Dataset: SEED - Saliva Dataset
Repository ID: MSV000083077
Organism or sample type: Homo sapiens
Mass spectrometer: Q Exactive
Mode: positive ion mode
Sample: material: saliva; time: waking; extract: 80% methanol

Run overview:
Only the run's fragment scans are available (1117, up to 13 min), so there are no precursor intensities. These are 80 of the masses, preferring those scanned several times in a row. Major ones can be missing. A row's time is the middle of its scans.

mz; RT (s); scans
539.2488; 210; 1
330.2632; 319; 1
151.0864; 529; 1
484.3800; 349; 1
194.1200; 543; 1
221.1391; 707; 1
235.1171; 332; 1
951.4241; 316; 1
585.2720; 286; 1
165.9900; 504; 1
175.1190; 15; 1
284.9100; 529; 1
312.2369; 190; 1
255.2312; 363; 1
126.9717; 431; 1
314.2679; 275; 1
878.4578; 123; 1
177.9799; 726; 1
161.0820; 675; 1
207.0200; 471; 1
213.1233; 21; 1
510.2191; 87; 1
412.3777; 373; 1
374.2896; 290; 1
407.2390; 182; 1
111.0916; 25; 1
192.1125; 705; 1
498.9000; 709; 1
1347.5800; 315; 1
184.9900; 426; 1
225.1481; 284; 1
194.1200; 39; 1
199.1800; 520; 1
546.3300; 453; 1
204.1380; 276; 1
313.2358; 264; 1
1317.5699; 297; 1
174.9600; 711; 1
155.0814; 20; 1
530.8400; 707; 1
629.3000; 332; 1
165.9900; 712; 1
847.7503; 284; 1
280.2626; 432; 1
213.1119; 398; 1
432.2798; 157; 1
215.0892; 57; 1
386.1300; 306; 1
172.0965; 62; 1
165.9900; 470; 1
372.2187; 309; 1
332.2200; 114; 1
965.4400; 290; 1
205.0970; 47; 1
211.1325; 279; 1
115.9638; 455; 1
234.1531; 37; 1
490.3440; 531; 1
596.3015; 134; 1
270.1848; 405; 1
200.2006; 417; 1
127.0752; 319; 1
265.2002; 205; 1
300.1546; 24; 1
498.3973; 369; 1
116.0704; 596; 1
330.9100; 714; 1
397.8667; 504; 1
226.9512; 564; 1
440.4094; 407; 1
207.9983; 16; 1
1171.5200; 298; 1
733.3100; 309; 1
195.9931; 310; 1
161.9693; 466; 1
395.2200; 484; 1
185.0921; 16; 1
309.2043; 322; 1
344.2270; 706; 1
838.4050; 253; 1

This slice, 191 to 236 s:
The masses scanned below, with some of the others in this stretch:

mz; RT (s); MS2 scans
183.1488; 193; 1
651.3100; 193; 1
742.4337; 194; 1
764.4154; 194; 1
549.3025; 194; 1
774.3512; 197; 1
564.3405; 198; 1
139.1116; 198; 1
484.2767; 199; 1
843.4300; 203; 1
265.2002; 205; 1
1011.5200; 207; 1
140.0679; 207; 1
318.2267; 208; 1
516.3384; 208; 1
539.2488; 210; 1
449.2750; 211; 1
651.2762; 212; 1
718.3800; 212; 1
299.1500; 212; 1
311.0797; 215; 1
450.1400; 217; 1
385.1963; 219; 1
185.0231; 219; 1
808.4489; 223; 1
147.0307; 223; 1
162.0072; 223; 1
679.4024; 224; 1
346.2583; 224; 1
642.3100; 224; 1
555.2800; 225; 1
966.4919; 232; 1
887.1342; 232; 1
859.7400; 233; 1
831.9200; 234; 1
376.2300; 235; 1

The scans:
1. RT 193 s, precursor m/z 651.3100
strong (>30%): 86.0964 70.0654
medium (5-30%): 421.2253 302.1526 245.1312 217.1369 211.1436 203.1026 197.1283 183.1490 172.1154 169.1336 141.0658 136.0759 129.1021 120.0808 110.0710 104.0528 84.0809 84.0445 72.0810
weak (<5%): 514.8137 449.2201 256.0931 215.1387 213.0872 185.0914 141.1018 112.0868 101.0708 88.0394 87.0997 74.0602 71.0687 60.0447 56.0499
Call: Small ions: 141.0658 C6H9N2O2+, 136.0759 C8H10NO+, 120.0808 C8H10N+, 110.0710 C5H8N3+, 86.0964 C5H12N+, 84.0809 C5H10N+, 84.0445 C4H6NO+, 72.0810 C4H10N+, 70.0654 C4H8N+. Possible markers: 120.0808 (phenylalanine immonium), 86.0964 (leucine or isoleucine immonium), 70.0654 (proline immonium). Formula: undetermined. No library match.

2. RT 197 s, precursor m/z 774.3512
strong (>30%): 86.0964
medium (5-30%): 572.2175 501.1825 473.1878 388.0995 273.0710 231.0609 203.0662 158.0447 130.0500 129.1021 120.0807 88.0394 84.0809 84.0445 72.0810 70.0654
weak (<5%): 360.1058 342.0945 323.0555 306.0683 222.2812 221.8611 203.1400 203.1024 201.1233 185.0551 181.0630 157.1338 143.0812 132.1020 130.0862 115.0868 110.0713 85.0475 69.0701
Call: C32H52N7O15+; most likely C32H51N7O15 as [M+H]+. No structure assigned.
Peak assignments: 70.0654 = C4H8N+; 72.0810 = C4H10N+; 84.0445 = C4H6NO+; 84.0809 = C5H10N+; 86.0964 = C5H12N+; 88.0394 = C3H6NO2+; 120.0807 = C8H10N+; 129.1021 = C6H13N2O+; 130.0500 = C5H8NO3+; 158.0447 = C6H8NO4+; 203.0662 = C7H11N2O5+; 231.0609 = C8H11N2O6+

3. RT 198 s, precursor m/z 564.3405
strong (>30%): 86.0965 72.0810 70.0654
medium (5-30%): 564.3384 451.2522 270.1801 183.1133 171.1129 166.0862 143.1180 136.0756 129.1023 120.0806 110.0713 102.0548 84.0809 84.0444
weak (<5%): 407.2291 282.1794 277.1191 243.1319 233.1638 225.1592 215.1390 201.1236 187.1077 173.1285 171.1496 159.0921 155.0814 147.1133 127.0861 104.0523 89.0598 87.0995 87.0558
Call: Small ions: 143.1180 C7H15N2O+, 120.0806 C8H10N+, 102.0548 C4H8NO2+, 86.0965 C5H12N+, 84.0809 C5H10N+, 84.0444 C4H6NO+, 72.0810 C4H10N+, 70.0654 C4H8N+. Possible markers: 120.0806 (phenylalanine immonium), 86.0965 (leucine or isoleucine immonium), 84.0809 (lysine or pipecolate immonium). Formula: undetermined. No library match.

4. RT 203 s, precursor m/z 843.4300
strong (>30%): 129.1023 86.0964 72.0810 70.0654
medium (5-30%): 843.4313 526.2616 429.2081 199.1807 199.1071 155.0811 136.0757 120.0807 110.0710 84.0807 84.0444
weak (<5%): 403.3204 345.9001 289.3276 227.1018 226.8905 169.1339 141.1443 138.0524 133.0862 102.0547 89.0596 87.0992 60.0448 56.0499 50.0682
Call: Tentative composition C42H60N8NaO9+. This ion alone may not settle the call.
Peak assignments: 56.0499 = C3H6N+; 60.0448 = C2H6NO+; 70.0654 = C4H8N+; 72.0810 = C4H10N+; 84.0444 = C4H6NO+; 84.0807 = C5H10N+; 86.0964 = C5H12N+; 102.0547 = C4H8NO2+; 110.0710 = C5H8N3+; 120.0807 = C8H10N+; 129.1023 = C6H13N2O+; 136.0757 = C8H10NO+; 155.0811 = C7H11N2O2+; 169.1339 = C9H17N2O+; 199.1071 = C9H15N2O3+; 199.1807 = C11H23N2O+; 843.4313 = C42H60N8NaO9+ precursor

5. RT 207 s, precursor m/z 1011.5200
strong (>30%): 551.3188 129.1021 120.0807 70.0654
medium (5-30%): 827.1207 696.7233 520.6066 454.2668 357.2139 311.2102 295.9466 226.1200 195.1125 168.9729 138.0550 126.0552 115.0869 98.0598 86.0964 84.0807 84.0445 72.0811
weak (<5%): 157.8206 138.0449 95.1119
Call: Small ions: 138.0550 C7H8NO2+, 126.0552 C6H8NO2+, 120.0807 C8H10N+, 115.0869 C5H11N2O+, 86.0964 C5H12N+, 84.0807 C5H10N+, 84.0445 C4H6NO+, 72.0811 C4H10N+, 70.0654 C4H8N+. Possible markers: 120.0807 (phenylalanine immonium), 86.0964 (leucine or isoleucine immonium), 84.0807 (lysine or pipecolate immonium). Formula: undetermined. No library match.

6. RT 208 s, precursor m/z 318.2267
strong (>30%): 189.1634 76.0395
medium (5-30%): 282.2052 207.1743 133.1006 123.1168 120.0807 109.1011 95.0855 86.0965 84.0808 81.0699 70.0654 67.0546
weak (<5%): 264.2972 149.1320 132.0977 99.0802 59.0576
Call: C16H32NO5+; most likely C16H31NO5 as [M+H]+. No structure assigned. Likely class: Carboxylic acids and derivatives.
Peak assignments: 67.0546 = C5H7+; 70.0654 = C4H8N+; 76.0395 = C2H6NO2+; 81.0699 = C6H9+; 84.0808 = C5H10N+; 86.0965 = C5H12N+; 95.0855 = C7H11+; 99.0802 = C6H11O+; 109.1011 = C8H13+; 120.0807 = C8H10N+; 123.1168 = C9H15+; 133.1006 = C10H13+; 149.1320 = C11H17+; 189.1634 = C14H21+; 207.1743 = C14H23O+; 282.2052 = C16H28NO3+

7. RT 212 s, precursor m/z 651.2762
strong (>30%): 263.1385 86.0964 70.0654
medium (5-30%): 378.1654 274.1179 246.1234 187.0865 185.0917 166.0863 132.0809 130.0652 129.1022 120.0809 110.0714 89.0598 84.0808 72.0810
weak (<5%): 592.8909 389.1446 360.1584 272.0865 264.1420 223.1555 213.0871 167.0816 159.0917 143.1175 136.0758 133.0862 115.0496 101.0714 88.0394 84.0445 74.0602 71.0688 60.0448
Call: Tentatively NC(CO)C(=O)NC(Cc1c[nH]c2ccccc12)C(=O)NC(CC(=O)O)C(=O)N1CCCC1C(=O)NC(Cc1ccccc1)C(=O)O or a related isomer (C32H38N6O9, [M+H]+).
Candidates for C32H38N6O9 [M+H]+, with the chance of each: 18% NC(CO)C(=O)NC(Cc1c[nH]c2ccccc12)C(=O)NC(CC(=O)O)C(=O)N1CCCC1C(=O)NC(Cc1ccccc1)C(=O)O; 82% other
Peak assignments: 70.0654 = C4H8N+; 72.0810 = C4H10N+; 84.0808 = C5H10N+; 86.0964 = C5H12N+; 110.0714 = C5H8N3+; 120.0809 = C8H10N+; 129.1022 = C6H13N2O+; 130.0652 = C9H8N+; 132.0809 = C9H10N+; 166.0863 = C9H12NO2+; 185.0917 = C8H13N2O3+; 187.0865 = C11H11N2O+; 246.1234 = C13H16N3O2+; 263.1385 = C14H19N2O3+; 274.1179 = C14H16N3O3+; 378.1654 = C18H24N3O6+

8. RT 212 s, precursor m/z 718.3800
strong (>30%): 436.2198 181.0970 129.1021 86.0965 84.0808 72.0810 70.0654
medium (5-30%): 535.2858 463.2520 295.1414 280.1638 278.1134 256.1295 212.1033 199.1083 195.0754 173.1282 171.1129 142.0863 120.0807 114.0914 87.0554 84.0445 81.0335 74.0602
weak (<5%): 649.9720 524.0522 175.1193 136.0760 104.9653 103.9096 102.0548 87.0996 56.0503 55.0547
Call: C34H52N7O10+; most likely C34H51N7O10 as [M+H]+. No structure assigned.
Candidates for C34H51N7O10 [M+H]+, with the chance of each: 18% CC(=O)NC(C(=O)NC(CC(N)=O)C(=O)N1CCCC1C(=O)NC(C(=O)NC(C(=O)NC(Cc1ccccc1)C(=O)O)C(C)C)C(C)O)C(C)C (in silico); 82% other
Peak assignments: 55.0547 = C4H7+; 70.0654 = C4H8N+; 72.0810 = C4H10N+; 74.0602 = C3H8NO+; 81.0335 = C5H5O+; 84.0445 = C4H6NO+; 84.0808 = C5H10N+; 86.0965 = C5H12N+; 87.0554 = C3H7N2O+; 102.0548 = C4H8NO2+; 114.0914 = C6H12NO+; 120.0807 = C8H10N+; 129.1021 = C6H13N2O+; 136.0760 = C8H10NO+; 142.0863 = C7H12NO2+; 171.1129 = C8H15N2O2+; 173.1282 = C8H17N2O2+; 175.1193 = C6H15N4O2+; 181.0970 = C9H13N2O2+; 199.1083 = C9H15N2O3+; 212.1033 = C9H14N3O3+; 535.2858 = C25H39N6O7+

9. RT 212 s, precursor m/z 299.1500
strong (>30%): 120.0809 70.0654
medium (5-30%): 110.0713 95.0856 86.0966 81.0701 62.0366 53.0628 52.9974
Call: Candidate ion formulas, none certain: C16H19N4O2+, score 0.89. If right, neutral C16H18N4O2, [M+H]+. Assuming C16H19N4O2+: assigned ions: 120.0809 C8H10N+, 110.0713 C5H8N3+, 95.0856 C7H11+, 86.0966 C5H12N+, 81.0701 C6H9+, 70.0654 C4H8N+. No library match.

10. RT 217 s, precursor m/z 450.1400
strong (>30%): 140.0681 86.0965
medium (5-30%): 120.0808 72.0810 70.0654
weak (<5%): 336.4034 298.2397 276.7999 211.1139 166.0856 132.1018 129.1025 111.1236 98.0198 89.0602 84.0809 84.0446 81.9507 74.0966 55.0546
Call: Small ions: 120.0808 C8H10N+, 86.0965 C5H12N+, 72.0810 C4H10N+, 70.0654 C4H8N+. Possible markers: 120.0808 (phenylalanine immonium), 86.0965 (leucine or isoleucine immonium). Formula: undetermined. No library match.

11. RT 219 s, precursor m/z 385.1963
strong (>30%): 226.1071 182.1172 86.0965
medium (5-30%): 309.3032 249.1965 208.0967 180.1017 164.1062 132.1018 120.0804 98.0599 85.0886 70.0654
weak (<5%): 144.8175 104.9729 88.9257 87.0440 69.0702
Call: Losses from the precursor: C8H13NO5 to 182.1172. Candidate ion formulas, none certain: C18H29N2O7+, score 0.51. If right, neutral C18H28N2O7, [M+H]+. Assuming C18H29N2O7+: assigned ions: 249.1965 C15H25N2O+, 226.1071 C11H16NO4+, 208.0967 C11H14NO3+, 182.1172 C10H16NO2+, 180.1017 C10H14NO2+, 164.1062 C10H14NO+, 132.1018 C6H14NO2+, 120.0804 C8H10N+, 98.0599 C5H8NO+, 87.0440 C4H7O2+, 86.0965 C5H12N+, 70.0654 C4H8N+, 69.0702 C5H9+. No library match.

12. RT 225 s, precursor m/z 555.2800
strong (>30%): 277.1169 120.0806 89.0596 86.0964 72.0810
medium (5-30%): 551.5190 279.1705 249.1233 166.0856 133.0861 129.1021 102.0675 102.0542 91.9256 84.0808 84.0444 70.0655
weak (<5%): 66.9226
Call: C29H39N4O7+; most likely C29H38N4O7 as [M+H]+. No structure assigned.
Peak assignments: 70.0655 = C4H8N+; 72.0810 = C4H10N+; 84.0444 = C4H6NO+; 84.0808 = C5H10N+; 86.0964 = C5H12N+; 102.0542 = C4H8NO2+; 120.0806 = C8H10N+; 129.1021 = C6H13N2O+; 166.0856 = C9H12NO2+; 249.1233 = C13H17N2O3+; 277.1169 = C14H17N2O4+; 279.1705 = C15H23N2O3+

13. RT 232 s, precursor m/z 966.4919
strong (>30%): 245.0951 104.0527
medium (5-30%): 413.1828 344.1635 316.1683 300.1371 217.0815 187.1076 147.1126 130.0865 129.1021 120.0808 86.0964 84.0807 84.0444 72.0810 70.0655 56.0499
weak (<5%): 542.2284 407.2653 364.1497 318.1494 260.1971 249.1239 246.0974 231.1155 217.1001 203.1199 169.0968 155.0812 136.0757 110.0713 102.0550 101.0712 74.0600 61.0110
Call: Small ions: 147.1126 C6H15N2O2+, 130.0865 C6H12NO2+, 120.0808 C8H10N+, 86.0964 C5H12N+, 84.0807 C5H10N+, 84.0444 C4H6NO+, 72.0810 C4H10N+, 70.0655 C4H8N+, 56.0499 C3H6N+. Possible markers: 120.0808 (phenylalanine immonium), 86.0964 (leucine or isoleucine immonium), 84.0807 (lysine or pipecolate immonium). Formula: undetermined. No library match.

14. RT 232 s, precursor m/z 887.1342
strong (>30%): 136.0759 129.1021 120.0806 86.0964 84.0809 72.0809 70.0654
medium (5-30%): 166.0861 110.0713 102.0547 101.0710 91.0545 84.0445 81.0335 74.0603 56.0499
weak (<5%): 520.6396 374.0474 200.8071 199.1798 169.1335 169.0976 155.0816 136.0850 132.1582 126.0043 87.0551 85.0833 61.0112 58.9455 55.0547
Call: Small ions: 136.0759 C8H10NO+, 120.0806 C8H10N+, 102.0547 C4H8NO2+, 101.0710 C4H9N2O+, 91.0545 C7H7+, 86.0964 C5H12N+, 84.0809 C5H10N+, 84.0445 C4H6NO+, 74.0603 C3H8NO+, 72.0809 C4H10N+, 70.0654 C4H8N+, 56.0499 C3H6N+. Possible markers: 136.0759 (tyrosine immonium), 120.0806 (phenylalanine immonium), 86.0964 (leucine or isoleucine immonium). Formula: undetermined. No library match.

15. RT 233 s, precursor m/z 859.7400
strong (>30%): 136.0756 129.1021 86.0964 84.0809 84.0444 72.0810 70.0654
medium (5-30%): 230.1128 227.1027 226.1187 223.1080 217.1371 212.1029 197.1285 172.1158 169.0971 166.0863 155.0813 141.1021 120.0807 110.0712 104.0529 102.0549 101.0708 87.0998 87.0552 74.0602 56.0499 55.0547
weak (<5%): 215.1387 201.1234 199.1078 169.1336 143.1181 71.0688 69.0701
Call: Small ions: 120.0807 C8H10N+, 102.0549 C4H8NO2+, 101.0708 C4H9N2O+, 87.0552 C3H7N2O+, 86.0964 C5H12N+, 84.0809 C5H10N+, 84.0444 C4H6NO+, 74.0602 C3H8NO+, 72.0810 C4H10N+, 70.0654 C4H8N+, 56.0499 C3H6N+, 55.0547 C4H7+. Possible markers: 120.0807 (phenylalanine immonium), 86.0964 (leucine or isoleucine immonium), 84.0809 (lysine or pipecolate immonium). Formula: undetermined. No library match.

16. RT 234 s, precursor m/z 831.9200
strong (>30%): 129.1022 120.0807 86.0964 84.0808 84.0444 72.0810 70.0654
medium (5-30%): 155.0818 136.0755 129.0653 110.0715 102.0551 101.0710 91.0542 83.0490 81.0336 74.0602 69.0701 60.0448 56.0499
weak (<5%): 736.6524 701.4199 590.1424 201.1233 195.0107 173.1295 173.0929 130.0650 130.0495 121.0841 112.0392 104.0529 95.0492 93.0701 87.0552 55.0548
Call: Small ions: 129.0653 C5H9N2O2+, 120.0807 C8H10N+, 102.0551 C4H8NO2+, 101.0710 C4H9N2O+, 91.0542 C7H7+, 86.0964 C5H12N+, 84.0808 C5H10N+, 84.0444 C4H6NO+, 81.0336 C5H5O+, 74.0602 C3H8NO+, 72.0810 C4H10N+, 70.0654 C4H8N+, 69.0701 C5H9+, 60.0448 C2H6NO+, 56.0499 C3H6N+. Possible markers: 120.0807 (phenylalanine immonium), 86.0964 (leucine or isoleucine immonium), 84.0808 (lysine or pipecolate immonium). Formula: undetermined. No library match.

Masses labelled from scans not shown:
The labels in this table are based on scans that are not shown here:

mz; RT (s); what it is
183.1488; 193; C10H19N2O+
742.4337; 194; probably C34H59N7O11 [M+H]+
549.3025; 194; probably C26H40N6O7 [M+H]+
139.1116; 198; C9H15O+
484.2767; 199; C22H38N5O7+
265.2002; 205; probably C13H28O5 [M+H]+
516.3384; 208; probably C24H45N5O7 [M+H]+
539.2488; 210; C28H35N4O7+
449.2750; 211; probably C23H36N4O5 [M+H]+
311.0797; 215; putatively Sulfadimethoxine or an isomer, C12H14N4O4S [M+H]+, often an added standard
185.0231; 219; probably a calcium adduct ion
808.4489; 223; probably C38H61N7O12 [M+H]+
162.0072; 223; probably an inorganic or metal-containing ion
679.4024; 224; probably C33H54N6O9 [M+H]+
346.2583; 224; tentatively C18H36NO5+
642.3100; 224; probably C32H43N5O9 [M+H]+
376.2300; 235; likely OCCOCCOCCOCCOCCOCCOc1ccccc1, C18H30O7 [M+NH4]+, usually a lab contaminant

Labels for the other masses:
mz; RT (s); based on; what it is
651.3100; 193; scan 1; unlabelled
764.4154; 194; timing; probably [M+Na]+ of the molecule that gives 742.4337 (C34H59N7O11)
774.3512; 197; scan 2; probably C32H51N7O15 [M+H]+
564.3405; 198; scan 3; unlabelled
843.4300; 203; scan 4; tentatively C42H60N8NaO9+
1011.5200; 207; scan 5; unlabelled
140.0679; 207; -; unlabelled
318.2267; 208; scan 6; probably C16H31NO5 [M+H]+
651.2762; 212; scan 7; tentatively NC(CO)C(=O)NC(Cc1c[nH]c2ccccc12)C(=O)NC(CC(=O)O)C(=O)N1CCCC1C(=O)NC(Cc1ccccc1)C(=O)O or an isomer, C32H38N6O9 [M+H]+
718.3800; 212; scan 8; probably C34H51N7O10 [M+H]+
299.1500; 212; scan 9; unlabelled
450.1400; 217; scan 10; unlabelled
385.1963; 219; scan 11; unlabelled
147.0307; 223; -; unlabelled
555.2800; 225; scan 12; probably C29H38N4O7 [M+H]+
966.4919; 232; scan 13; unlabelled
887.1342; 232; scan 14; unlabelled
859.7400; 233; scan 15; unlabelled
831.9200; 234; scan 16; unlabelled

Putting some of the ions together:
- At 194 s, 2 masses probably come from one molecule, C34H59N7O11: 742.4337 [M+H]+ and 764.4154 [M+Na]+.